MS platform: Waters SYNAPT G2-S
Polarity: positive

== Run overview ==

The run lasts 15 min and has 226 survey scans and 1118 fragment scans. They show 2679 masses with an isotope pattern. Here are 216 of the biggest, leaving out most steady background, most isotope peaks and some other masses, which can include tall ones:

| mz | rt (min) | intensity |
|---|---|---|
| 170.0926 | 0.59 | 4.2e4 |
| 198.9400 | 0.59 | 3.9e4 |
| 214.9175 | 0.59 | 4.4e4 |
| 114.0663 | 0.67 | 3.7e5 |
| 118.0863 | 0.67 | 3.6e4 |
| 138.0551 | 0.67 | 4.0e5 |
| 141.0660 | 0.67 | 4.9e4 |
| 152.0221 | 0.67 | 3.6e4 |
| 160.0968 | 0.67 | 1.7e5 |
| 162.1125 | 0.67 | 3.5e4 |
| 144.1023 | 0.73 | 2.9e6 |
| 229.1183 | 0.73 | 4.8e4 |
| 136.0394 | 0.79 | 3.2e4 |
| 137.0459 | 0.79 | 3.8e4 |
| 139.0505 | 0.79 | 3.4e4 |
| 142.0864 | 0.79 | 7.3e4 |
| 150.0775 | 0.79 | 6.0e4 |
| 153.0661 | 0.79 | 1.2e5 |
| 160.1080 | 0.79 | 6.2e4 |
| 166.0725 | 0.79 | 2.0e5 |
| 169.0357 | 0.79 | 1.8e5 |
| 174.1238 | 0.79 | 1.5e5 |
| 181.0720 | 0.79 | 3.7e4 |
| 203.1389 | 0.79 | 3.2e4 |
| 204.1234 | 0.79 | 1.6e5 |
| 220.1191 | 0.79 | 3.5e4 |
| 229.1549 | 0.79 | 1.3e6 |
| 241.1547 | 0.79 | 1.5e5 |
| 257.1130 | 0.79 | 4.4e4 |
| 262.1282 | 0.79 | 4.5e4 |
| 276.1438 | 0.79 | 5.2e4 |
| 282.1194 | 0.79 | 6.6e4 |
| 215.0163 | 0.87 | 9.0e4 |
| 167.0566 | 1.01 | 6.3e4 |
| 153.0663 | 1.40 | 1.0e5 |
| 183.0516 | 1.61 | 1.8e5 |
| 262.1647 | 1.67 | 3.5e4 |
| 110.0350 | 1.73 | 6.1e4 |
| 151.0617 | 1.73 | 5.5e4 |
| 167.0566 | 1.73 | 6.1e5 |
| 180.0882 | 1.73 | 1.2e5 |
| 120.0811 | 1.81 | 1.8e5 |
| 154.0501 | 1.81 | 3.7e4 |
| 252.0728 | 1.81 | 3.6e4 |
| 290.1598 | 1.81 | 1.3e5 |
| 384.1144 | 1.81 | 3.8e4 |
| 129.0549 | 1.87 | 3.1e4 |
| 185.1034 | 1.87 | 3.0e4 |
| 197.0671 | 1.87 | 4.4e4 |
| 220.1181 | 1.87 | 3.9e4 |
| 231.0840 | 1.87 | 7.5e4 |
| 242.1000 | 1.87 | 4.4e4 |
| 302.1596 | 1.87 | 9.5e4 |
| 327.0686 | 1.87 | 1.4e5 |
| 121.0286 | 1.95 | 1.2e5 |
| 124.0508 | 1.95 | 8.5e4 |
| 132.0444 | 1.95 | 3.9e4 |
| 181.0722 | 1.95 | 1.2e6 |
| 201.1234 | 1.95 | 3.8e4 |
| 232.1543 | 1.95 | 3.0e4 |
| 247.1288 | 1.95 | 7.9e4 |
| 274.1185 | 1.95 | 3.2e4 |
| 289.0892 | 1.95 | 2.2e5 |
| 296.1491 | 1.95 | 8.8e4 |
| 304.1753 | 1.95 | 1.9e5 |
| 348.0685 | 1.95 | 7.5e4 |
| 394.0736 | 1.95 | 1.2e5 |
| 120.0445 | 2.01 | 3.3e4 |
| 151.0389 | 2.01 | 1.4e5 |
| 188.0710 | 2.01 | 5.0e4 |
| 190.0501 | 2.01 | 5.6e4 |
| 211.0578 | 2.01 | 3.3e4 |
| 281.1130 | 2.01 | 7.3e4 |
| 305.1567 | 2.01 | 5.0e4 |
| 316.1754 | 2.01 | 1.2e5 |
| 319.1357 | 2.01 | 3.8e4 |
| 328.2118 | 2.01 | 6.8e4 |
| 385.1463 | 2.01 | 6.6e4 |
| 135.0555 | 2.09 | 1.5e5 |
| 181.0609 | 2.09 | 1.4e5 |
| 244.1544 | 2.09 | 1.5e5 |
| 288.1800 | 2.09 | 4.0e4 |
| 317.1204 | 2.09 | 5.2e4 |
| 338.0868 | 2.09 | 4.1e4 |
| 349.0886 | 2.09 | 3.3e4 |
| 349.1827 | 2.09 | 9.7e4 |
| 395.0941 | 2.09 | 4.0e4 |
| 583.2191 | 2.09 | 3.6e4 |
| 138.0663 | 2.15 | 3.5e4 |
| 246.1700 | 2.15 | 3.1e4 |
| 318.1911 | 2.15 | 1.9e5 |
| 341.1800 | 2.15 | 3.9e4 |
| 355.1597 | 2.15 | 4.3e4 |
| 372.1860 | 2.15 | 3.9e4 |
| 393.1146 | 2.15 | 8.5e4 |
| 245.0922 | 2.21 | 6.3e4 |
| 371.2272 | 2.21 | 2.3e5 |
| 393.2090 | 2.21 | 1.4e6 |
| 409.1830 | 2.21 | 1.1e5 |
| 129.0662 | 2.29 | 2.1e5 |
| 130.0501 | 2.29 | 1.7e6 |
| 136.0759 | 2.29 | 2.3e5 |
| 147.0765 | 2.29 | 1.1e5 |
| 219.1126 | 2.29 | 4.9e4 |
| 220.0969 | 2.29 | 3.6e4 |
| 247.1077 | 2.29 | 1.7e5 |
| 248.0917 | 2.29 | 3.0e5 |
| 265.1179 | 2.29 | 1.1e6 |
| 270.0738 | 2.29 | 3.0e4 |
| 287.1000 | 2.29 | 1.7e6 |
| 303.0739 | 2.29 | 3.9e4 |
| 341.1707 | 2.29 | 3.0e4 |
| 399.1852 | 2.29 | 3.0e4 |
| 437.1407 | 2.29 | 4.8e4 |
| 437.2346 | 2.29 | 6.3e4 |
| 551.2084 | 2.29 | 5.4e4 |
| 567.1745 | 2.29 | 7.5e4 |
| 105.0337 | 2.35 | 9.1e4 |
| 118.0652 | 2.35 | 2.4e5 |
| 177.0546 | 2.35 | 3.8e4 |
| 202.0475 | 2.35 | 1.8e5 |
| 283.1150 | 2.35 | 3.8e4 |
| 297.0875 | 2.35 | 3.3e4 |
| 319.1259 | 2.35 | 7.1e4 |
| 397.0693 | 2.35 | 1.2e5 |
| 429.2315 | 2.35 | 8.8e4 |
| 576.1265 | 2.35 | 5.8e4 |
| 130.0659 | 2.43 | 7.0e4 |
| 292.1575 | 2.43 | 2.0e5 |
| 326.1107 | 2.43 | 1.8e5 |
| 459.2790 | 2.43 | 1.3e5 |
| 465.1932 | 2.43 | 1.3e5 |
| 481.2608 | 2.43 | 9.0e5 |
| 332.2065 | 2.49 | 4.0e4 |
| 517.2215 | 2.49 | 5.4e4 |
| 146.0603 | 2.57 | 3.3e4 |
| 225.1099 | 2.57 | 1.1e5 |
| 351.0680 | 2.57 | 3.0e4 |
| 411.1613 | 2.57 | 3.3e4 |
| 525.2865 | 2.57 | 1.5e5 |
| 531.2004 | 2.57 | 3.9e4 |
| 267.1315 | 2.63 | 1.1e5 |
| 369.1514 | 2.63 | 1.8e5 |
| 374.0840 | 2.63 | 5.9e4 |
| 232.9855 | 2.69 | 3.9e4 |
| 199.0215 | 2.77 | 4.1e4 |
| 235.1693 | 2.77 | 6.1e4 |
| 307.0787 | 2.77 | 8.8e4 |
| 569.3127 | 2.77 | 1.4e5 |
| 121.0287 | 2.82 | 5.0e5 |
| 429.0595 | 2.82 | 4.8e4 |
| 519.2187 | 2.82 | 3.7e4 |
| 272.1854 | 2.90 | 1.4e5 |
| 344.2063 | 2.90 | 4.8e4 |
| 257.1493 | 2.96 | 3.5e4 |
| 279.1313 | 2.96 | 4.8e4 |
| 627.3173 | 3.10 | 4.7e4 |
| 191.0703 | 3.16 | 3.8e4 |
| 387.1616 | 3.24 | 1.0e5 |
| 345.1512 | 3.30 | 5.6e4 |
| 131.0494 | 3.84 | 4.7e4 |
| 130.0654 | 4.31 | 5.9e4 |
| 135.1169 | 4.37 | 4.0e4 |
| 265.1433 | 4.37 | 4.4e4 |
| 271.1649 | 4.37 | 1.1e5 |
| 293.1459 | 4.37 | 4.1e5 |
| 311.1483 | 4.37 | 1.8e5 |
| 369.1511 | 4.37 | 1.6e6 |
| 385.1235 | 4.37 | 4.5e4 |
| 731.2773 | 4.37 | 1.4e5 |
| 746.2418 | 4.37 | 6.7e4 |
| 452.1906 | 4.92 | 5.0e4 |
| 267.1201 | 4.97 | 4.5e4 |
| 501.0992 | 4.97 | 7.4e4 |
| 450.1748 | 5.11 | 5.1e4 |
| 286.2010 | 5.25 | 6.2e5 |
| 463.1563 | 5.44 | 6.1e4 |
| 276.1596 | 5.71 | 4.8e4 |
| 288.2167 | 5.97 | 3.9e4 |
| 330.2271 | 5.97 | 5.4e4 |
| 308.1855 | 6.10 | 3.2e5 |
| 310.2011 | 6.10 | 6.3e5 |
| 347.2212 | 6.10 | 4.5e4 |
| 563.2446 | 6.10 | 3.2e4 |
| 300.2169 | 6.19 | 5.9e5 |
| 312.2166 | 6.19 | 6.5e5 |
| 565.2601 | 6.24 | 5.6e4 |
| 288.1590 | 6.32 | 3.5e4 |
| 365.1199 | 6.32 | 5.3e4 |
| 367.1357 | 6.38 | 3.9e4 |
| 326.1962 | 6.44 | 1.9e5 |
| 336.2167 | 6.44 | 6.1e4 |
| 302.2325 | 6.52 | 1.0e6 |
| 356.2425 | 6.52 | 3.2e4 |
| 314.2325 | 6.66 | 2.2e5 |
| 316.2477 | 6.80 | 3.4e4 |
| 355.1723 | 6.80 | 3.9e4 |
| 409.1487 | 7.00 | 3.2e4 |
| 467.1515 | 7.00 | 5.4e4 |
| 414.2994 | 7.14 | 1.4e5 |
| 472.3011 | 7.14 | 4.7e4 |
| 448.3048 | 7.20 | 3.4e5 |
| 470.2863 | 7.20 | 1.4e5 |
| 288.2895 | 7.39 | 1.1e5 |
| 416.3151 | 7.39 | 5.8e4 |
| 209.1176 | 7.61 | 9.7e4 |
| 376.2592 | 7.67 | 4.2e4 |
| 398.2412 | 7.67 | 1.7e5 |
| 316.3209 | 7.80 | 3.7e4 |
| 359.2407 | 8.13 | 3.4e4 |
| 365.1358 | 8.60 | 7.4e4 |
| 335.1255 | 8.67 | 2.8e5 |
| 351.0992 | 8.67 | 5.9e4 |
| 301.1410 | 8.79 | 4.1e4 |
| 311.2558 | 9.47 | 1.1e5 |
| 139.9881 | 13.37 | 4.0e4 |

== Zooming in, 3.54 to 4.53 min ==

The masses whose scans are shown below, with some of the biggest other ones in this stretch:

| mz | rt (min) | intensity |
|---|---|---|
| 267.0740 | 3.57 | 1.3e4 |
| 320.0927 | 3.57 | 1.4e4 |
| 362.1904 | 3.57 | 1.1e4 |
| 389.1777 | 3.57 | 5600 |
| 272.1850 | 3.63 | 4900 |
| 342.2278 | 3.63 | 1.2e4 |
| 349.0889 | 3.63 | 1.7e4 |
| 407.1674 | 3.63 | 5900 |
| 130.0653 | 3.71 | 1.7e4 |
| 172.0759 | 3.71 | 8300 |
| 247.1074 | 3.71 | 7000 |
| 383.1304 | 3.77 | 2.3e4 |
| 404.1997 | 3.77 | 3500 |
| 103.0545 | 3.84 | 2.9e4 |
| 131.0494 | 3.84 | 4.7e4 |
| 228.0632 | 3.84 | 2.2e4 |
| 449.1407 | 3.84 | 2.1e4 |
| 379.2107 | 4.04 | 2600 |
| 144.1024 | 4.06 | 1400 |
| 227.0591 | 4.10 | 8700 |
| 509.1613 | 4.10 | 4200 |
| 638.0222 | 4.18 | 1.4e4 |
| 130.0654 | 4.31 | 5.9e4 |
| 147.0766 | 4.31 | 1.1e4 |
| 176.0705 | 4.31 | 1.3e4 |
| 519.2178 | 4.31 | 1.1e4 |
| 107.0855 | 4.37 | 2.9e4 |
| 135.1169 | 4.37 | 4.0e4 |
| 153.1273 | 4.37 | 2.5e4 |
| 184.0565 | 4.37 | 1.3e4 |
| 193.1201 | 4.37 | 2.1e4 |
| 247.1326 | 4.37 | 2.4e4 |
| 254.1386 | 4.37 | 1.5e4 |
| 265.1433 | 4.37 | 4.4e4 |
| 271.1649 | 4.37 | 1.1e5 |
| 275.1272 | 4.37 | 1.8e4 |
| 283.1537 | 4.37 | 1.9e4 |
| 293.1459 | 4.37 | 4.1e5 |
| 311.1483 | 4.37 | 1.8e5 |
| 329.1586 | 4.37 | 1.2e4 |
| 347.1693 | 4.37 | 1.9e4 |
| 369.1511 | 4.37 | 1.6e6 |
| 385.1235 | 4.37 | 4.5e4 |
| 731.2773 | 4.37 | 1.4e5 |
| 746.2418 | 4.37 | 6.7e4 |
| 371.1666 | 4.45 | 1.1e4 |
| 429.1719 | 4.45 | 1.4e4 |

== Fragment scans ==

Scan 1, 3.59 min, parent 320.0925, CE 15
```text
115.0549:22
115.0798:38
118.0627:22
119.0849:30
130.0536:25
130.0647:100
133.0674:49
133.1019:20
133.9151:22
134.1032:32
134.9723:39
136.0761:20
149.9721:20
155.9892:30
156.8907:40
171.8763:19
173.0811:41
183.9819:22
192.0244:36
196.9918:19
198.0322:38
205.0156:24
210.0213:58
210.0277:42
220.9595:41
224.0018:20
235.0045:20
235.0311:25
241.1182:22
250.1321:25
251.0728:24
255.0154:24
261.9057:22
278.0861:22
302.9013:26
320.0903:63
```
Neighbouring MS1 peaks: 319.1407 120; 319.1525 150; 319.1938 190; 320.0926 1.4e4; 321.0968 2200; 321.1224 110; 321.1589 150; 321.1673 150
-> Low-mass fragments fit 133.1019 C10H13+, 115.0549 C9H7+.

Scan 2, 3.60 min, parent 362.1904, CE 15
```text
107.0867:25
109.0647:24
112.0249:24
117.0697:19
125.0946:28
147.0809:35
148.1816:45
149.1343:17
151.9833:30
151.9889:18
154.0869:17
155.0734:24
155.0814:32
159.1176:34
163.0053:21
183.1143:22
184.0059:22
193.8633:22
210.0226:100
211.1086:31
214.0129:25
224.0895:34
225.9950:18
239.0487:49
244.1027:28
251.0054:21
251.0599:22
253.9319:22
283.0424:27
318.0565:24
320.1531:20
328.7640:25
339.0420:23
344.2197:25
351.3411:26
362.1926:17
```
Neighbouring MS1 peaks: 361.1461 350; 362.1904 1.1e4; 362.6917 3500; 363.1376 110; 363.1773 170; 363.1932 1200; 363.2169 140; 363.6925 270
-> Low-mass fragments fit 159.1176 C12H15+, 117.0697 C9H9+, 107.0867 C8H11+.

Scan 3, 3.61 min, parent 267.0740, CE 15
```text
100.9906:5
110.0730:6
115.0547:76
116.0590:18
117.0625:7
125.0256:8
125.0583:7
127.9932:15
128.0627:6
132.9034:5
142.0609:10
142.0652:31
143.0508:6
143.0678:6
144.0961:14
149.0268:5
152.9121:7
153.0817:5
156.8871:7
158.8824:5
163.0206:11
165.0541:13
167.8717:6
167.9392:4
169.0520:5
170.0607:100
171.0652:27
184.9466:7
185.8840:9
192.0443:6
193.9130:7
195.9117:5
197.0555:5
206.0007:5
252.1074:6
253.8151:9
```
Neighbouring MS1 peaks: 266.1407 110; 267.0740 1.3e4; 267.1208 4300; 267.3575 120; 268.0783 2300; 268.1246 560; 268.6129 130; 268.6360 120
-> Ion formula probably C13H12N2NaO3+. This scan alone may not settle the call. (p = 0.76).
Ranked candidates for C13H12N2O3 [M+Na]+: 2-[3-(1H-indol-2-yl)prop-2-enoylamino]acetic acid, O=C(O)CNC(=O)C=Cc1cc2ccccc2[nH]1 11%; Indolyl-3-acryloylglycine, O=C(O)CNC(=O)C=Cc1c[nH]c2ccccc12 4%; not listed 85%

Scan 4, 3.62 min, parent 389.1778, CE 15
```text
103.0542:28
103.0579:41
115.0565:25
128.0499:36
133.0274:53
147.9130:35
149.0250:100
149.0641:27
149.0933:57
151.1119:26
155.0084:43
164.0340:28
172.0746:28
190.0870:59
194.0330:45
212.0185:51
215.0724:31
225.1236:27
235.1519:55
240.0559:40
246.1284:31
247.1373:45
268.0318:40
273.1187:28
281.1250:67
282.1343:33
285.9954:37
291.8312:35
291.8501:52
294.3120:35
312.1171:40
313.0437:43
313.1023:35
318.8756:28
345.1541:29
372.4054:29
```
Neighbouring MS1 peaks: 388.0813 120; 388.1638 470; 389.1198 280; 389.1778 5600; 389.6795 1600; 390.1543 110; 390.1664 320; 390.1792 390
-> Low-mass fragments fit 128.0499 C9H6N+, 103.0542 C8H7+.

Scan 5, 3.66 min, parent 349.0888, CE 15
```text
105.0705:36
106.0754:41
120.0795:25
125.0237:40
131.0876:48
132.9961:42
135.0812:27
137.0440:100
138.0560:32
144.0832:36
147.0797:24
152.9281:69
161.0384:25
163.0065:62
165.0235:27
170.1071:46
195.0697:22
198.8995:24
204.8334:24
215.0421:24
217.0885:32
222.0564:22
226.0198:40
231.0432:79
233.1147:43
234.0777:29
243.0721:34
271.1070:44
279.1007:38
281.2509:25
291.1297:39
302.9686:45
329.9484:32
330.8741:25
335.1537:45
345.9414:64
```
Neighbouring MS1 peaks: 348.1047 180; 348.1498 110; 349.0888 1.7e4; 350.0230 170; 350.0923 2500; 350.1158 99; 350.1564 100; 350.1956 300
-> Low-mass fragments fit 138.0560 C7H8NO2+, 105.0705 C8H9+.

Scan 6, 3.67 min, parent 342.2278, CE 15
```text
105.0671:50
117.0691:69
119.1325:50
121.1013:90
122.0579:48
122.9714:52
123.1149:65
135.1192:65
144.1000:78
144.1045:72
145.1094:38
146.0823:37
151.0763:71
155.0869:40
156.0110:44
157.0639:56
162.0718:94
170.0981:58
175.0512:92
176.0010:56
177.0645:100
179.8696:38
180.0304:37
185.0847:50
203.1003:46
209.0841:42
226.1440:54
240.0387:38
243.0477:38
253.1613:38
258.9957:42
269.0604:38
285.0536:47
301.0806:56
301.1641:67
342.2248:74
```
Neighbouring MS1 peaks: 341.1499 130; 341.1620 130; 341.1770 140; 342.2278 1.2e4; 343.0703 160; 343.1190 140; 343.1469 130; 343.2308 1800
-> Ion formula C18H32NO5+; adduct and structure open. This scan alone may not settle the call. Much of the strong signal is not assigned to this ion.

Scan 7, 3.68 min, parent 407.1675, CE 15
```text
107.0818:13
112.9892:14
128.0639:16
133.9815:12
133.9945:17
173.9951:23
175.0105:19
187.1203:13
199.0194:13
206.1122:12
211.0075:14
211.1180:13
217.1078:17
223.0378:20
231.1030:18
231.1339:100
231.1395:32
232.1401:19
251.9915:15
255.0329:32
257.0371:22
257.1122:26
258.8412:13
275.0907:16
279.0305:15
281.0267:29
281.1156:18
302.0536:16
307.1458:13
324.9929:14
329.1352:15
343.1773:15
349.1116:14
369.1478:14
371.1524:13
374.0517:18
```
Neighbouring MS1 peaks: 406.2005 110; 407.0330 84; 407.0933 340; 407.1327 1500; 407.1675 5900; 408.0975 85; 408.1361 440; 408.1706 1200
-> Ion formula probably C19H28NaO8+.

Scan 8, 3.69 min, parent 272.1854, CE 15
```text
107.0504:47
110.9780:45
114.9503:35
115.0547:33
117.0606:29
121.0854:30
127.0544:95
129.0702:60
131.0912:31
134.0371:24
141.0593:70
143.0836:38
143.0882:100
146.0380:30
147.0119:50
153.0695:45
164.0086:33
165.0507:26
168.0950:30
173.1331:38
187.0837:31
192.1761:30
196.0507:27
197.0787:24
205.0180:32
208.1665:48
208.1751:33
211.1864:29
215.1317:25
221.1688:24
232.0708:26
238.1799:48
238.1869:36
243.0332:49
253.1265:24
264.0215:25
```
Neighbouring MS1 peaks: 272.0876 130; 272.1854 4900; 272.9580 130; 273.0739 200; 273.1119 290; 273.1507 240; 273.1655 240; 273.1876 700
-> Low-mass fragments fit 121.0854 C5H13O3+.

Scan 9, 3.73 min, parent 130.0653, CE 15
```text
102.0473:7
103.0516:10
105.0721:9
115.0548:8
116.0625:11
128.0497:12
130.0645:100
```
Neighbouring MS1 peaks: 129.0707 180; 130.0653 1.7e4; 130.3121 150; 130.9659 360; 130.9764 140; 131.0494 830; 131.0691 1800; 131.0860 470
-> Ion formula C9H8N+; adduct and structure open.

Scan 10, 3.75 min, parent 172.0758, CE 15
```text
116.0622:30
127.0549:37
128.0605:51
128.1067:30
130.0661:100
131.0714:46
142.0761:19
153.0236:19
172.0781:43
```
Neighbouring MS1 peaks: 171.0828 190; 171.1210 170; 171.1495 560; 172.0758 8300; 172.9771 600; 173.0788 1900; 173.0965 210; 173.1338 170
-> Likely formula C11H9NO ([M+H]+, ion C11H10NO+). This scan alone may not settle the call. (p = 0.73)

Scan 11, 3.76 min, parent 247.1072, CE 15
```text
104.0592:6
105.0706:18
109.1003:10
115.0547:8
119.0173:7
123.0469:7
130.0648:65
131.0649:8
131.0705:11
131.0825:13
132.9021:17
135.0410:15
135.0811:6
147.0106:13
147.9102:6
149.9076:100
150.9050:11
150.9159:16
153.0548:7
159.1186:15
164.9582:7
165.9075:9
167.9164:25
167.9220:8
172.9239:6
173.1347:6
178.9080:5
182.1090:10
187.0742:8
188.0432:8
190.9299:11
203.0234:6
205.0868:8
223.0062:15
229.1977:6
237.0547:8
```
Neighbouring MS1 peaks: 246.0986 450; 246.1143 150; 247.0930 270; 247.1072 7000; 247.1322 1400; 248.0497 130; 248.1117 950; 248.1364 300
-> Ion formula probably C13H15N2O3+. This scan alone may not settle the call. Much of the strong signal is not assigned to this ion.

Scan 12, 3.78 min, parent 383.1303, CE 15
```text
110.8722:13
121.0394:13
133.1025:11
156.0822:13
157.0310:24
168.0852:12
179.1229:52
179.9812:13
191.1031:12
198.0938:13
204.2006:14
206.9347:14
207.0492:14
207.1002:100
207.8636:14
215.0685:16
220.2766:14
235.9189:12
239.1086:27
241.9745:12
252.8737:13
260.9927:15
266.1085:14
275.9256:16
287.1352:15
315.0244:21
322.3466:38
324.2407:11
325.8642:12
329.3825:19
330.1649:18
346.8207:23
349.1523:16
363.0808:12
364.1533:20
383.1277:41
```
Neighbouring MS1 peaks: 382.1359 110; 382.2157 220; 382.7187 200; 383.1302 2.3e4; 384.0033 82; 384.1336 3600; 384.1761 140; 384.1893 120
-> Ion formula probably C16H24NaO9+. This scan alone may not settle the call. Much of the strong signal is not assigned to this ion.

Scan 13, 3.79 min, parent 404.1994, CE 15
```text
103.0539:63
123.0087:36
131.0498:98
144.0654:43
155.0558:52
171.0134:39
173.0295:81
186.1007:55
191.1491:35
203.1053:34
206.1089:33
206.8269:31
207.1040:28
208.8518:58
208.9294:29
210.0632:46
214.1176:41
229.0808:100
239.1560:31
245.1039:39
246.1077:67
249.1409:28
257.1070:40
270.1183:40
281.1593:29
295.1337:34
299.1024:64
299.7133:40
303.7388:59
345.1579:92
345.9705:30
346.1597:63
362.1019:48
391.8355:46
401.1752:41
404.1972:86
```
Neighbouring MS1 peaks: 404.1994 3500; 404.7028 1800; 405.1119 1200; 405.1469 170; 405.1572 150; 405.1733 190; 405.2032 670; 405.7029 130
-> Low-mass fragments fit 144.0654 C6H10NO3+.

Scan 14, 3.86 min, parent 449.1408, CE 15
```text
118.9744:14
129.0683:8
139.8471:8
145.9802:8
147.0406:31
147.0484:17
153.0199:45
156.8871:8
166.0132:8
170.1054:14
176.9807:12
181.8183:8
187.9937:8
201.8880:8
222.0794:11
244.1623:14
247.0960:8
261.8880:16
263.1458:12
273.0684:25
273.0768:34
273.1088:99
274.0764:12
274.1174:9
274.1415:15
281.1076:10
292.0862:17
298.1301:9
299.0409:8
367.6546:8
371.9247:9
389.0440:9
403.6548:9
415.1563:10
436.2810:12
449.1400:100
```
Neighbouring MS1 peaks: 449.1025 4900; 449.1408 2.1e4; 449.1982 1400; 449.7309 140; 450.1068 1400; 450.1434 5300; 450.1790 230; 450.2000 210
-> Likely formula C20H26O10 ([M+Na]+, ion C20H26NaO10+). This scan alone may not settle the call. (p = 0.74)

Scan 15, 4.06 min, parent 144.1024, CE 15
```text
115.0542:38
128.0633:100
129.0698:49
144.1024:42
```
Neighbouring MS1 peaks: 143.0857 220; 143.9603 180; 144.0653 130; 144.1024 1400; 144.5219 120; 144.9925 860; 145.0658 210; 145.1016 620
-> Ion formula probably C7H14NO2+. This scan alone may not settle the call. Much of the strong signal is not assigned to this ion. The spectrum may be mixed.

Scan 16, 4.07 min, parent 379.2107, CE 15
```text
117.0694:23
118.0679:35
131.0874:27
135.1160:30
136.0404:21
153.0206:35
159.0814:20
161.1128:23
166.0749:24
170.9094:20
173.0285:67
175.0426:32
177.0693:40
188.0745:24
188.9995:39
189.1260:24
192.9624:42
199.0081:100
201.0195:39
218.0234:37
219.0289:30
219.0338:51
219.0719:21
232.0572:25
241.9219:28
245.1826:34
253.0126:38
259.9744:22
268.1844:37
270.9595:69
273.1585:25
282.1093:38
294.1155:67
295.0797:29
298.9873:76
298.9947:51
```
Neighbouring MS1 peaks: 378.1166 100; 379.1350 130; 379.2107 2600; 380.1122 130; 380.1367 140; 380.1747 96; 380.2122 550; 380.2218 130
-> Ion formula probably C21H31O6+. This scan alone may not settle the call. Much of the strong signal is not assigned to this ion.

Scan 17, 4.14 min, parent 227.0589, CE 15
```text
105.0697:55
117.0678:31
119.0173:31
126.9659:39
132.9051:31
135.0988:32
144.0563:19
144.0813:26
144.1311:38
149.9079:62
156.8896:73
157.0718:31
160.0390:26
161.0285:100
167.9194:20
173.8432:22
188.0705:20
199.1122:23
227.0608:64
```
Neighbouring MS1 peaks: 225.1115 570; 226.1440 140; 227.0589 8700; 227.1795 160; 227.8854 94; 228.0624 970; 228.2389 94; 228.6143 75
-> Ion formula probably C8H11N4O2S+. This scan alone may not settle the call. Much of the strong signal is not assigned to this ion.

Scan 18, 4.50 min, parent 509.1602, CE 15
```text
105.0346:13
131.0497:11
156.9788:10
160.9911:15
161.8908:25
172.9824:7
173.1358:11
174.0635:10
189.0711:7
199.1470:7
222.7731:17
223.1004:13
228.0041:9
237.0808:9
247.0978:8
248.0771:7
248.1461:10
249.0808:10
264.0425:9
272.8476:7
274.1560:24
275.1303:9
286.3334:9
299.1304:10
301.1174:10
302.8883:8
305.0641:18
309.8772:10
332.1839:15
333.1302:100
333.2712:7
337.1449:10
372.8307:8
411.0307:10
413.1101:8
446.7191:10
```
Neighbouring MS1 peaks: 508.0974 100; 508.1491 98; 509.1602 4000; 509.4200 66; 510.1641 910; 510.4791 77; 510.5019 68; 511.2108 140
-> Ion formula probably C22H30NaO12+. This scan alone may not settle the call. (p = 0.83)

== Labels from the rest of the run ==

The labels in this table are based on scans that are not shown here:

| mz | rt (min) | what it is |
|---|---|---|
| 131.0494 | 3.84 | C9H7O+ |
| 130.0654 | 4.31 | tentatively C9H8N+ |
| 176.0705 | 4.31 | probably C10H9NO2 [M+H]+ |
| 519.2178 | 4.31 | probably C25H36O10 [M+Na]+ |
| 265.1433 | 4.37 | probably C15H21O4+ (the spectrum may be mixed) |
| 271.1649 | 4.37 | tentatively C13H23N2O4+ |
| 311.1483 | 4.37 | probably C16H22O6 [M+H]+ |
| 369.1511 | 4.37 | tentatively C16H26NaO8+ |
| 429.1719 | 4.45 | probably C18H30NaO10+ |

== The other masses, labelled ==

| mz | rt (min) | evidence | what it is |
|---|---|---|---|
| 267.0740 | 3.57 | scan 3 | tentatively C13H12N2NaO3+ |
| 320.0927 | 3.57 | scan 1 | unassigned |
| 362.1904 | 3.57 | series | likely a PEG-type polymer or detergent, in a series with steps of C2H4O |
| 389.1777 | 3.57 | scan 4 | unassigned |
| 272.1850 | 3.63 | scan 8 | unassigned |
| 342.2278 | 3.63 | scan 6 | probably C18H32NO5+ (the spectrum may be mixed) |
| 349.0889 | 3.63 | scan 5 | unassigned |
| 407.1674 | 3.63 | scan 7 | tentatively C19H28NaO8+ |
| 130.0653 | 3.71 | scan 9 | probably C9H8N+ |
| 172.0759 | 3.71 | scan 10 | probably C11H9NO [M+H]+ |
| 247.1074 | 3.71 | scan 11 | tentatively C13H15N2O3+ (the spectrum may be mixed) |
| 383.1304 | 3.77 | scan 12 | tentatively C16H24NaO9+ (the spectrum may be mixed) |
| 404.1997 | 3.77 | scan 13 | unassigned |
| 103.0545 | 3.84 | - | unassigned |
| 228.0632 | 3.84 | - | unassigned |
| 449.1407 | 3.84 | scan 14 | probably C20H26O10 [M+Na]+ |
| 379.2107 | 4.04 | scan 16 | tentatively C21H31O6+ (the spectrum may be mixed) |
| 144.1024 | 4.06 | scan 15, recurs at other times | tentatively C7H14NO2+ (the spectrum may be mixed) (perhaps background, or a peak's tail) |
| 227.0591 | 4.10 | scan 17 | tentatively C8H11N4O2S+ (the spectrum may be mixed) |
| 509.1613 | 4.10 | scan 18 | tentatively C22H30NaO12+ |
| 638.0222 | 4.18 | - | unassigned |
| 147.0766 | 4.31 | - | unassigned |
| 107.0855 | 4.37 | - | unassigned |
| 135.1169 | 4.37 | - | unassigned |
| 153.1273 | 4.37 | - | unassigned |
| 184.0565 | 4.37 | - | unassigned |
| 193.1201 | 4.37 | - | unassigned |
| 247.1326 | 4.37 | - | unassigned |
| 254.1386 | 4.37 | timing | probably [M+H-NH3]+ of the molecule that gives 271.1649 (tentatively C13H22N2O4) |
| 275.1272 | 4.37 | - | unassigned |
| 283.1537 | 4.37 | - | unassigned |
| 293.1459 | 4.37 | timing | probably [M+Na]+ of the molecule that gives 271.1649 (tentatively C13H22N2O4) |
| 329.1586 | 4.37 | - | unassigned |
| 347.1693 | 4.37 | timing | probably [M+H]+ of the molecule that gives 369.1511 (tentatively C16H26O8) |
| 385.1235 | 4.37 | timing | probably [M+K]+ of the molecule that gives 369.1511 (tentatively C16H26O8) |
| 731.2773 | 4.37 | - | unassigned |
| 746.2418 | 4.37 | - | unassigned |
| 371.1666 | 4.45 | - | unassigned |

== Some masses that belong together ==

- At 4.37 min, 3 masses probably come from one molecule, C16H26O8: 369.1511 [M+Na]+, 347.1693 [M+H]+ and 385.1235 [M+K]+.
- At 4.37 min, 3 masses probably come from one molecule, C13H22N2O4: 271.1649 [M+H]+, 293.1459 [M+Na]+ and 254.1386 [M+H-NH3]+.